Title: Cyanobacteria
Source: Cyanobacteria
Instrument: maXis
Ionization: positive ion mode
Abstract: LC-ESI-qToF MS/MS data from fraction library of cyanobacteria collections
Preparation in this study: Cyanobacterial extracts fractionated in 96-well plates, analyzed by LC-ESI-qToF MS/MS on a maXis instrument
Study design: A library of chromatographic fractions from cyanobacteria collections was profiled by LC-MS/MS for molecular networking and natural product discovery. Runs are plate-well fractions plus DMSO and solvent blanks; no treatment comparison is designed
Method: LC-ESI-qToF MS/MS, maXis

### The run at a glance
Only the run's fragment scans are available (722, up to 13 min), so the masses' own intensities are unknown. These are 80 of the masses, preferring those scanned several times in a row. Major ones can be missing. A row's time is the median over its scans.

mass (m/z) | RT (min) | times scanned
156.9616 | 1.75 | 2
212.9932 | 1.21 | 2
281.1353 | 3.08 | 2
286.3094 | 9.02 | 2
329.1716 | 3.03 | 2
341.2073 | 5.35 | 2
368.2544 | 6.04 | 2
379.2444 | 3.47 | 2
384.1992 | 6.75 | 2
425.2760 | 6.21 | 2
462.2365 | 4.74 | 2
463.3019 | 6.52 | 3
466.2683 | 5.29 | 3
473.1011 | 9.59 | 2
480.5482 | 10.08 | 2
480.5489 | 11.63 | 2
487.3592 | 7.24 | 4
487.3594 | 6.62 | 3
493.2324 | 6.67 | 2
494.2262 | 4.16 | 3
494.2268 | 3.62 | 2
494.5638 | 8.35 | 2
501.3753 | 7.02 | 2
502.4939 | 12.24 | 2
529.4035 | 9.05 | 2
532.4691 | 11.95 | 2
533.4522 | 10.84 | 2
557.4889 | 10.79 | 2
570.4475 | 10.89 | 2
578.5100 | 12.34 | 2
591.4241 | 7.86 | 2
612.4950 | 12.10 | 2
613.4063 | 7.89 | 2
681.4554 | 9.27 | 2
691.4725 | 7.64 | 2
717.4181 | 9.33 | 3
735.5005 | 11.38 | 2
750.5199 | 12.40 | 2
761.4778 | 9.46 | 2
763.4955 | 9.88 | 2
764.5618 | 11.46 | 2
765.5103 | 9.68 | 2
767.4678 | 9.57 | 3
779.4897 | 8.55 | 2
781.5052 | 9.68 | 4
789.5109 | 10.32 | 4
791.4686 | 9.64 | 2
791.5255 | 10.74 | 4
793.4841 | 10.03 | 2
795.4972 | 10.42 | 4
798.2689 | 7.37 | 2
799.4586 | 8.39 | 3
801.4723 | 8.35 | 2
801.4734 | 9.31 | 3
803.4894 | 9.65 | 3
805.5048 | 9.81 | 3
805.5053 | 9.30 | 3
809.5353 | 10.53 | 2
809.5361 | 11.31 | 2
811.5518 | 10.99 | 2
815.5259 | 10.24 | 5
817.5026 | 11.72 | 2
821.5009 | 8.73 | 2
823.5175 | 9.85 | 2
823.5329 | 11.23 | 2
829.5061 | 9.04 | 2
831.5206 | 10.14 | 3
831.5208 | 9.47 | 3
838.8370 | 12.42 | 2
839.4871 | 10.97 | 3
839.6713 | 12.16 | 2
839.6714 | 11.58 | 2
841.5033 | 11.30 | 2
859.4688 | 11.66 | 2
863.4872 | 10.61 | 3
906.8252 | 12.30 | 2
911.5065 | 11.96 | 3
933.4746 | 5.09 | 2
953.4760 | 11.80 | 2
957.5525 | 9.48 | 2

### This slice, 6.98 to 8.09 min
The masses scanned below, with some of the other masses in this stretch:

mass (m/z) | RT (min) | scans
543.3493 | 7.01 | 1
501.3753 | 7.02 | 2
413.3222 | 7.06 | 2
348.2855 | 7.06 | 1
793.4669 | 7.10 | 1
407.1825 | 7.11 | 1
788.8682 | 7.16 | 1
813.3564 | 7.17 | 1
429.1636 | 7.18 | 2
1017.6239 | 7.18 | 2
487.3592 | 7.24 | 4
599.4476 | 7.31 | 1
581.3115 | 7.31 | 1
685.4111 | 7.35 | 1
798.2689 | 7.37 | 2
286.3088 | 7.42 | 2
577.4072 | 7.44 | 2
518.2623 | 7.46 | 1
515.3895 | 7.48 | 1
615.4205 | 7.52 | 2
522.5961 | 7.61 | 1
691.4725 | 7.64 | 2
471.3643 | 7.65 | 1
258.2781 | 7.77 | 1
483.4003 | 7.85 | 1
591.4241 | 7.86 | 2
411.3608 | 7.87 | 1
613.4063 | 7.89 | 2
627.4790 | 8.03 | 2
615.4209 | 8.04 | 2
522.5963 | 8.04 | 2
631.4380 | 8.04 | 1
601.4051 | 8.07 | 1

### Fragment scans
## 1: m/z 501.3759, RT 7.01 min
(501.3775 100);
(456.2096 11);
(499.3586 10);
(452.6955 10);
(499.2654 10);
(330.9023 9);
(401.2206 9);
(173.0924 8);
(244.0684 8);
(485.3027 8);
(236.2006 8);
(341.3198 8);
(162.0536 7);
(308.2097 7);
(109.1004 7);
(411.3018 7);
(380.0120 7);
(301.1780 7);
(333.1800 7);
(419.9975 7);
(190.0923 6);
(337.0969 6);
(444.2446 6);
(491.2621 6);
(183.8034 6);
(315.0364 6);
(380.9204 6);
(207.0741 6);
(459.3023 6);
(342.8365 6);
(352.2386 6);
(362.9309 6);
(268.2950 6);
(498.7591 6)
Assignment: Composition C26H54NaO7+; not identified further. Another ion of the same compound would help confirm this.

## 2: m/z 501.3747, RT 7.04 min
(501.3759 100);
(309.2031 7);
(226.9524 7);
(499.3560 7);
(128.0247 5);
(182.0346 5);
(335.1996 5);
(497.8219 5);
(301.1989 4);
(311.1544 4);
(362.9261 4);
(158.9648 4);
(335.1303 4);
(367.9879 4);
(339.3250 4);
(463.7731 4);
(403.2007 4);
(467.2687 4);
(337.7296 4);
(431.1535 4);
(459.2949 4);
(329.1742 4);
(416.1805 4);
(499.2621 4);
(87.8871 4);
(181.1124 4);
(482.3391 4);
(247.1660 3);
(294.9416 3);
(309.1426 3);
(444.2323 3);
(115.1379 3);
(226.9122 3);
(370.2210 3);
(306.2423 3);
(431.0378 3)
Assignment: Best ion formula, uncertain: C26H54NaO7+. Another ion of the same compound would help confirm this.

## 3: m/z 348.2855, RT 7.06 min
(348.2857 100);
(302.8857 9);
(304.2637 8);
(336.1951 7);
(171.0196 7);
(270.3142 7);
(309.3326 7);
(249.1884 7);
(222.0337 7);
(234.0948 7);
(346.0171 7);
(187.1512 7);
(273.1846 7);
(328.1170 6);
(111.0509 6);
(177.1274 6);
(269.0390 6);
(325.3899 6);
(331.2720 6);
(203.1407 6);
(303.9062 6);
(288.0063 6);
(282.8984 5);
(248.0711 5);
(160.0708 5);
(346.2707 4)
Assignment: Best ion formula, uncertain: C20H39NNaO2+. Another ion of the same compound would help confirm this.

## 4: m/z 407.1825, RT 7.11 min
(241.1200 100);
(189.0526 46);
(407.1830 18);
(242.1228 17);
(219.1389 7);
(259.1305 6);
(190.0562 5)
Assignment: C23H28NaO5+; most likely C23H28O5 as [M+Na]+. No structure assigned. Confidence 0.80.
Peaks:
407.1830 C23H28NaO5+ (precursor)
219.1389 C14H19O2+

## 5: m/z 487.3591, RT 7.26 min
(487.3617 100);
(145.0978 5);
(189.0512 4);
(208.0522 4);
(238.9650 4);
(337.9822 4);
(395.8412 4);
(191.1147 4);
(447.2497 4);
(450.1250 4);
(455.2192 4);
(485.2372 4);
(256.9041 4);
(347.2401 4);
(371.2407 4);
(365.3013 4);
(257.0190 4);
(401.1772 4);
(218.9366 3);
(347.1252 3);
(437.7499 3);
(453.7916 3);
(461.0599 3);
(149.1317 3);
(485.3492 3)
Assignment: Best ion formula, uncertain: C25H52NaO7+. Another ion of the same compound would help confirm this.

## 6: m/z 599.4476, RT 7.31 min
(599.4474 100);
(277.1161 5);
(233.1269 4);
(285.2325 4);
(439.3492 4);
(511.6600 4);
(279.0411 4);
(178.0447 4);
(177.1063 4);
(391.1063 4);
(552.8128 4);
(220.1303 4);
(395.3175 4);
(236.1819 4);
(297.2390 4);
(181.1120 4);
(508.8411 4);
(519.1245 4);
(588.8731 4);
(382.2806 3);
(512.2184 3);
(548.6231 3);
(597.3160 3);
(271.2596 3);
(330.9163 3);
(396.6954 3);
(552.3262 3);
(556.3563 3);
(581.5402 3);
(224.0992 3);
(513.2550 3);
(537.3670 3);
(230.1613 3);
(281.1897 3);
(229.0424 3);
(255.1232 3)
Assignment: Best ion formula, uncertain: C32H64NaO8+. Another ion of the same compound would help confirm this.

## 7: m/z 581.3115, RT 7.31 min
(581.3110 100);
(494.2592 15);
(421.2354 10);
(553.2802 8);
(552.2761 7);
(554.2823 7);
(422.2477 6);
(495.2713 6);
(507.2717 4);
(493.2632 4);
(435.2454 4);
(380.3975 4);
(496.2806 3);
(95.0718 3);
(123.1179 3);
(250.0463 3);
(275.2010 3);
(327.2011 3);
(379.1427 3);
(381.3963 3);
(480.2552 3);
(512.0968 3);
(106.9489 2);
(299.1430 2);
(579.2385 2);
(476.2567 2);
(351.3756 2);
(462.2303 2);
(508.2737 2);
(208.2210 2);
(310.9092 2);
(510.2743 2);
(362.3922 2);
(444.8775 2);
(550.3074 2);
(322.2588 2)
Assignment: Best ion formula, uncertain: C35H41N4O4+. This scan alone may not settle the call. Confidence 0.73.
Peaks:
581.3110 C35H41N4O4+ (precursor)
553.2802 C33H37N4O4+
510.2743 C32H36N3O3+
507.2717 C32H35N4O2+
496.2806 C33H38NO3+
495.2713 C31H35N4O2+
493.2632 C31H33N4O2+
480.2552 C32H34NO3+
435.2454 C30H31N2O+
327.2011 C15H27N4O4+
299.1430 C22H19O+
275.2010 C18H27O2+
123.1179 C9H15+

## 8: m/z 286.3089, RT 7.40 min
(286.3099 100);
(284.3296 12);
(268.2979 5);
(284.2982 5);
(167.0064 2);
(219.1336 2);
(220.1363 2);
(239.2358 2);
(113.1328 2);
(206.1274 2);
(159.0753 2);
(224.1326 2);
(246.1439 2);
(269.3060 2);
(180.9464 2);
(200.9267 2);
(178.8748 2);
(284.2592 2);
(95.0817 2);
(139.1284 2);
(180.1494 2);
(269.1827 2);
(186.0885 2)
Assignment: Best ion formula, uncertain: C18H40NO+. This scan alone may not settle the call.

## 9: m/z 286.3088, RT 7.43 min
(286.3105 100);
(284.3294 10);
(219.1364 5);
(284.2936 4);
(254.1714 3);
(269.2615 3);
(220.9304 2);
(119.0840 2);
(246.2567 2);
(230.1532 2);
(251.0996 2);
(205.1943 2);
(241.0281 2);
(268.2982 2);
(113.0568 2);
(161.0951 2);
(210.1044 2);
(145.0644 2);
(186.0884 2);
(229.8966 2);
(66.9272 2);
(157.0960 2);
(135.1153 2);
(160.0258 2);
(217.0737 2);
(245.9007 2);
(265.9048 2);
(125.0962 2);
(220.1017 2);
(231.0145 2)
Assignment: Best ion formula, uncertain: C18H40NO+. This scan alone may not settle the call.

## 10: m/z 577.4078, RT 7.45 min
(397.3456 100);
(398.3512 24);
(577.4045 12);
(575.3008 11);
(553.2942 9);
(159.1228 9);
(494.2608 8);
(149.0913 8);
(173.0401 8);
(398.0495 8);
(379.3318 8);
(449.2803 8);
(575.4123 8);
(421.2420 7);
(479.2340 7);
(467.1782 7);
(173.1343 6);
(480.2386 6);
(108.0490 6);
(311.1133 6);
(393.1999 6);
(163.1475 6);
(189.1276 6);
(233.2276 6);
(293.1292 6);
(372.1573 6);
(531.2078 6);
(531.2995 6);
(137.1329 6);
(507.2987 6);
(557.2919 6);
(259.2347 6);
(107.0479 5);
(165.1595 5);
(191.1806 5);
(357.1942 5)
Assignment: Best ion formula, uncertain: C34H57O7+. Confidence 0.58.
Chance of each structure for C34H56O7 [M+H]+:
CC1CCC2(CC3CC4C5CCC6CC(OC7OC(CO)C(O)C(O)C7O)CCC6(C)C5CCC4(C)C3C2C)OC1 12%
CC(C)C(C)CCC(C)C1CCC2C3CC=C4CC(OC5OC(CO)C(O)C(O)C5O)CCC4(C)C3C(=O)CC12C 7%
not listed 81%
Peaks:
577.4045 C34H57O7+ (precursor)
397.3456 C28H45O+
379.3318 C28H43+
357.1942 C18H29O7+
311.1133 C15H19O7+
233.2276 C17H29+
191.1806 C14H23+
189.1276 C13H17O+
173.1343 C13H17+
163.1475 C12H19+
137.1329 C10H17+
107.0479 C7H7O+

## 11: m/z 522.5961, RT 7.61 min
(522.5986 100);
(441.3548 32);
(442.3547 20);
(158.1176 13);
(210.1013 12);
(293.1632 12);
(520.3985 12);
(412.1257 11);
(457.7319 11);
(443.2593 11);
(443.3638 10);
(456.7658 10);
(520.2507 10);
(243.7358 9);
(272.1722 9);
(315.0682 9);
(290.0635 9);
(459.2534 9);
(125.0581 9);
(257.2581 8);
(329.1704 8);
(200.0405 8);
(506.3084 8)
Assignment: Best ion formula, uncertain: C36H76N+. This scan alone may not settle the call. Some main peaks are unassigned, so the spectrum may be mixed.

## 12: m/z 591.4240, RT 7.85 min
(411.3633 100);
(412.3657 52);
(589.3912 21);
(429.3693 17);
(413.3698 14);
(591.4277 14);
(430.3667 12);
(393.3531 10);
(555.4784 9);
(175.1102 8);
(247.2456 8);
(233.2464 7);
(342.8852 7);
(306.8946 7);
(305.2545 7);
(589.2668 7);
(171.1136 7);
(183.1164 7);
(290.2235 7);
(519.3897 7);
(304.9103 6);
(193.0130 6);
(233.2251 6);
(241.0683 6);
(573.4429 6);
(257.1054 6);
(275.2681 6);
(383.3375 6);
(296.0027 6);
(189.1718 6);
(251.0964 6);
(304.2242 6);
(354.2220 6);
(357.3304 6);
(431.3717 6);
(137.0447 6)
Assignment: Best ion formula, uncertain: C35H59O7+. Confidence 0.83.
Peaks:
591.4277 C35H59O7+ (precursor)
429.3693 C29H49O2+
411.3633 C29H47O+
393.3531 C29H45+
241.0683 C11H13O6+
233.2251 C17H29+
193.0130 C9H5O5+
183.1164 C14H15+
175.1102 C12H15O+
137.0447 C4H9O5+

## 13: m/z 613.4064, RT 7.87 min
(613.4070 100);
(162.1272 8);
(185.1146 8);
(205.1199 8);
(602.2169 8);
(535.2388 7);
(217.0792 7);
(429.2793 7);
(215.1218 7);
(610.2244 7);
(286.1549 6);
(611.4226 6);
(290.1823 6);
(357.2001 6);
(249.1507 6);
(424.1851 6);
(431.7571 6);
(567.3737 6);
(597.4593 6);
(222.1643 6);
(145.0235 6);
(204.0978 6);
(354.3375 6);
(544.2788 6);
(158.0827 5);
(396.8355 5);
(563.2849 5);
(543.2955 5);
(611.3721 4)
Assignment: Composition C35H58NaO7+; not identified further. Another ion of the same compound would help confirm this.

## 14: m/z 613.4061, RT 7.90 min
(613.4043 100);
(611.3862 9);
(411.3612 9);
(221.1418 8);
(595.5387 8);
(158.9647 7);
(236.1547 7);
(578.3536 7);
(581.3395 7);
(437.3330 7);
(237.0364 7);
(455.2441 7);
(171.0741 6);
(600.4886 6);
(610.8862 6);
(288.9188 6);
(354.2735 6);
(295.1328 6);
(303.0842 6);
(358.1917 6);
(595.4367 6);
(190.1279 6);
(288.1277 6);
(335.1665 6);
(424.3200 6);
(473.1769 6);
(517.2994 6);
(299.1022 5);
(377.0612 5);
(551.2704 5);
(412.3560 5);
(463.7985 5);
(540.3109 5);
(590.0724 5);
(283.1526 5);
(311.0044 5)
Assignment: Composition C35H58NaO7+; not identified further. Another ion of the same compound would help confirm this.

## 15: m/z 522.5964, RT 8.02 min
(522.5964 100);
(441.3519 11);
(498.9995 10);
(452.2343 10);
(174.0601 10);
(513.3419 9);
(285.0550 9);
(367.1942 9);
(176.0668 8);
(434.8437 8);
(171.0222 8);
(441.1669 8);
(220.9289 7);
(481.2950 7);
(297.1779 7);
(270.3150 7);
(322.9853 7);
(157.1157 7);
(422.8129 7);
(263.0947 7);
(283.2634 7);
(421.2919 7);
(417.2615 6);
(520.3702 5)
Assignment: Best ion formula, uncertain: C36H76N+. This scan alone may not settle the call.

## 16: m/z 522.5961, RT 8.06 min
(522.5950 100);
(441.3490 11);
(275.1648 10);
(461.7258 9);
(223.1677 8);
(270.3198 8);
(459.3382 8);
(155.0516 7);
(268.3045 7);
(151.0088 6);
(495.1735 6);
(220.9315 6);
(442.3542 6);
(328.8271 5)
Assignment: Best ion formula, uncertain: C36H76N+. This scan alone may not settle the call.

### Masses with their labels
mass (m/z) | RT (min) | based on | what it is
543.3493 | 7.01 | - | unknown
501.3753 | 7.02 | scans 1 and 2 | probably C26H54NaO7+
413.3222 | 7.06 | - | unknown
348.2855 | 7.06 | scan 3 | tentatively C20H39NNaO2+
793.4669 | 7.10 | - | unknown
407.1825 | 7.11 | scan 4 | probably C23H28O5 [M+Na]+
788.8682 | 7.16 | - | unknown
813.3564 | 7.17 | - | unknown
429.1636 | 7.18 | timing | probably [M+2Na-H]+ of the molecule that gives 407.1825 (C23H28O5)
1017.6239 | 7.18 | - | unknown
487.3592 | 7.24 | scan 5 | tentatively C25H52NaO7+
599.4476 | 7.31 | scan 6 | tentatively C32H64NaO8+
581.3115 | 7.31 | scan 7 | tentatively C35H41N4O4+
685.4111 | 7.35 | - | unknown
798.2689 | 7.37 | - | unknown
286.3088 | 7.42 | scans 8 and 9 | tentatively C18H40NO+
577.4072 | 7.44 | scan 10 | tentatively C34H57O7+
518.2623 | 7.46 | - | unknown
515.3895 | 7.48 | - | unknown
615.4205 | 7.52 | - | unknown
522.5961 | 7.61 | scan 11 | tentatively C36H76N+ (the spectrum may be mixed)
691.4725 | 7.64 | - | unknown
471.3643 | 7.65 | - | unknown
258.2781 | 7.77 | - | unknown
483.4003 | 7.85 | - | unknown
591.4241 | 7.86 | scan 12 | tentatively C35H59O7+
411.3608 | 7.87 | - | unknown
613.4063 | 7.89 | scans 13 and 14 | probably C35H58NaO7+
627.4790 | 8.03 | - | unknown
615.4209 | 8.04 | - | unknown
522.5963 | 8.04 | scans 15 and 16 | tentatively C36H76N+
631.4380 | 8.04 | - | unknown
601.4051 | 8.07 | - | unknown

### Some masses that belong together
- At 7.11 min, 2 masses probably come from one molecule, C23H28O5: 407.1825 [M+Na]+ and 429.1636 [M+2Na-H]+.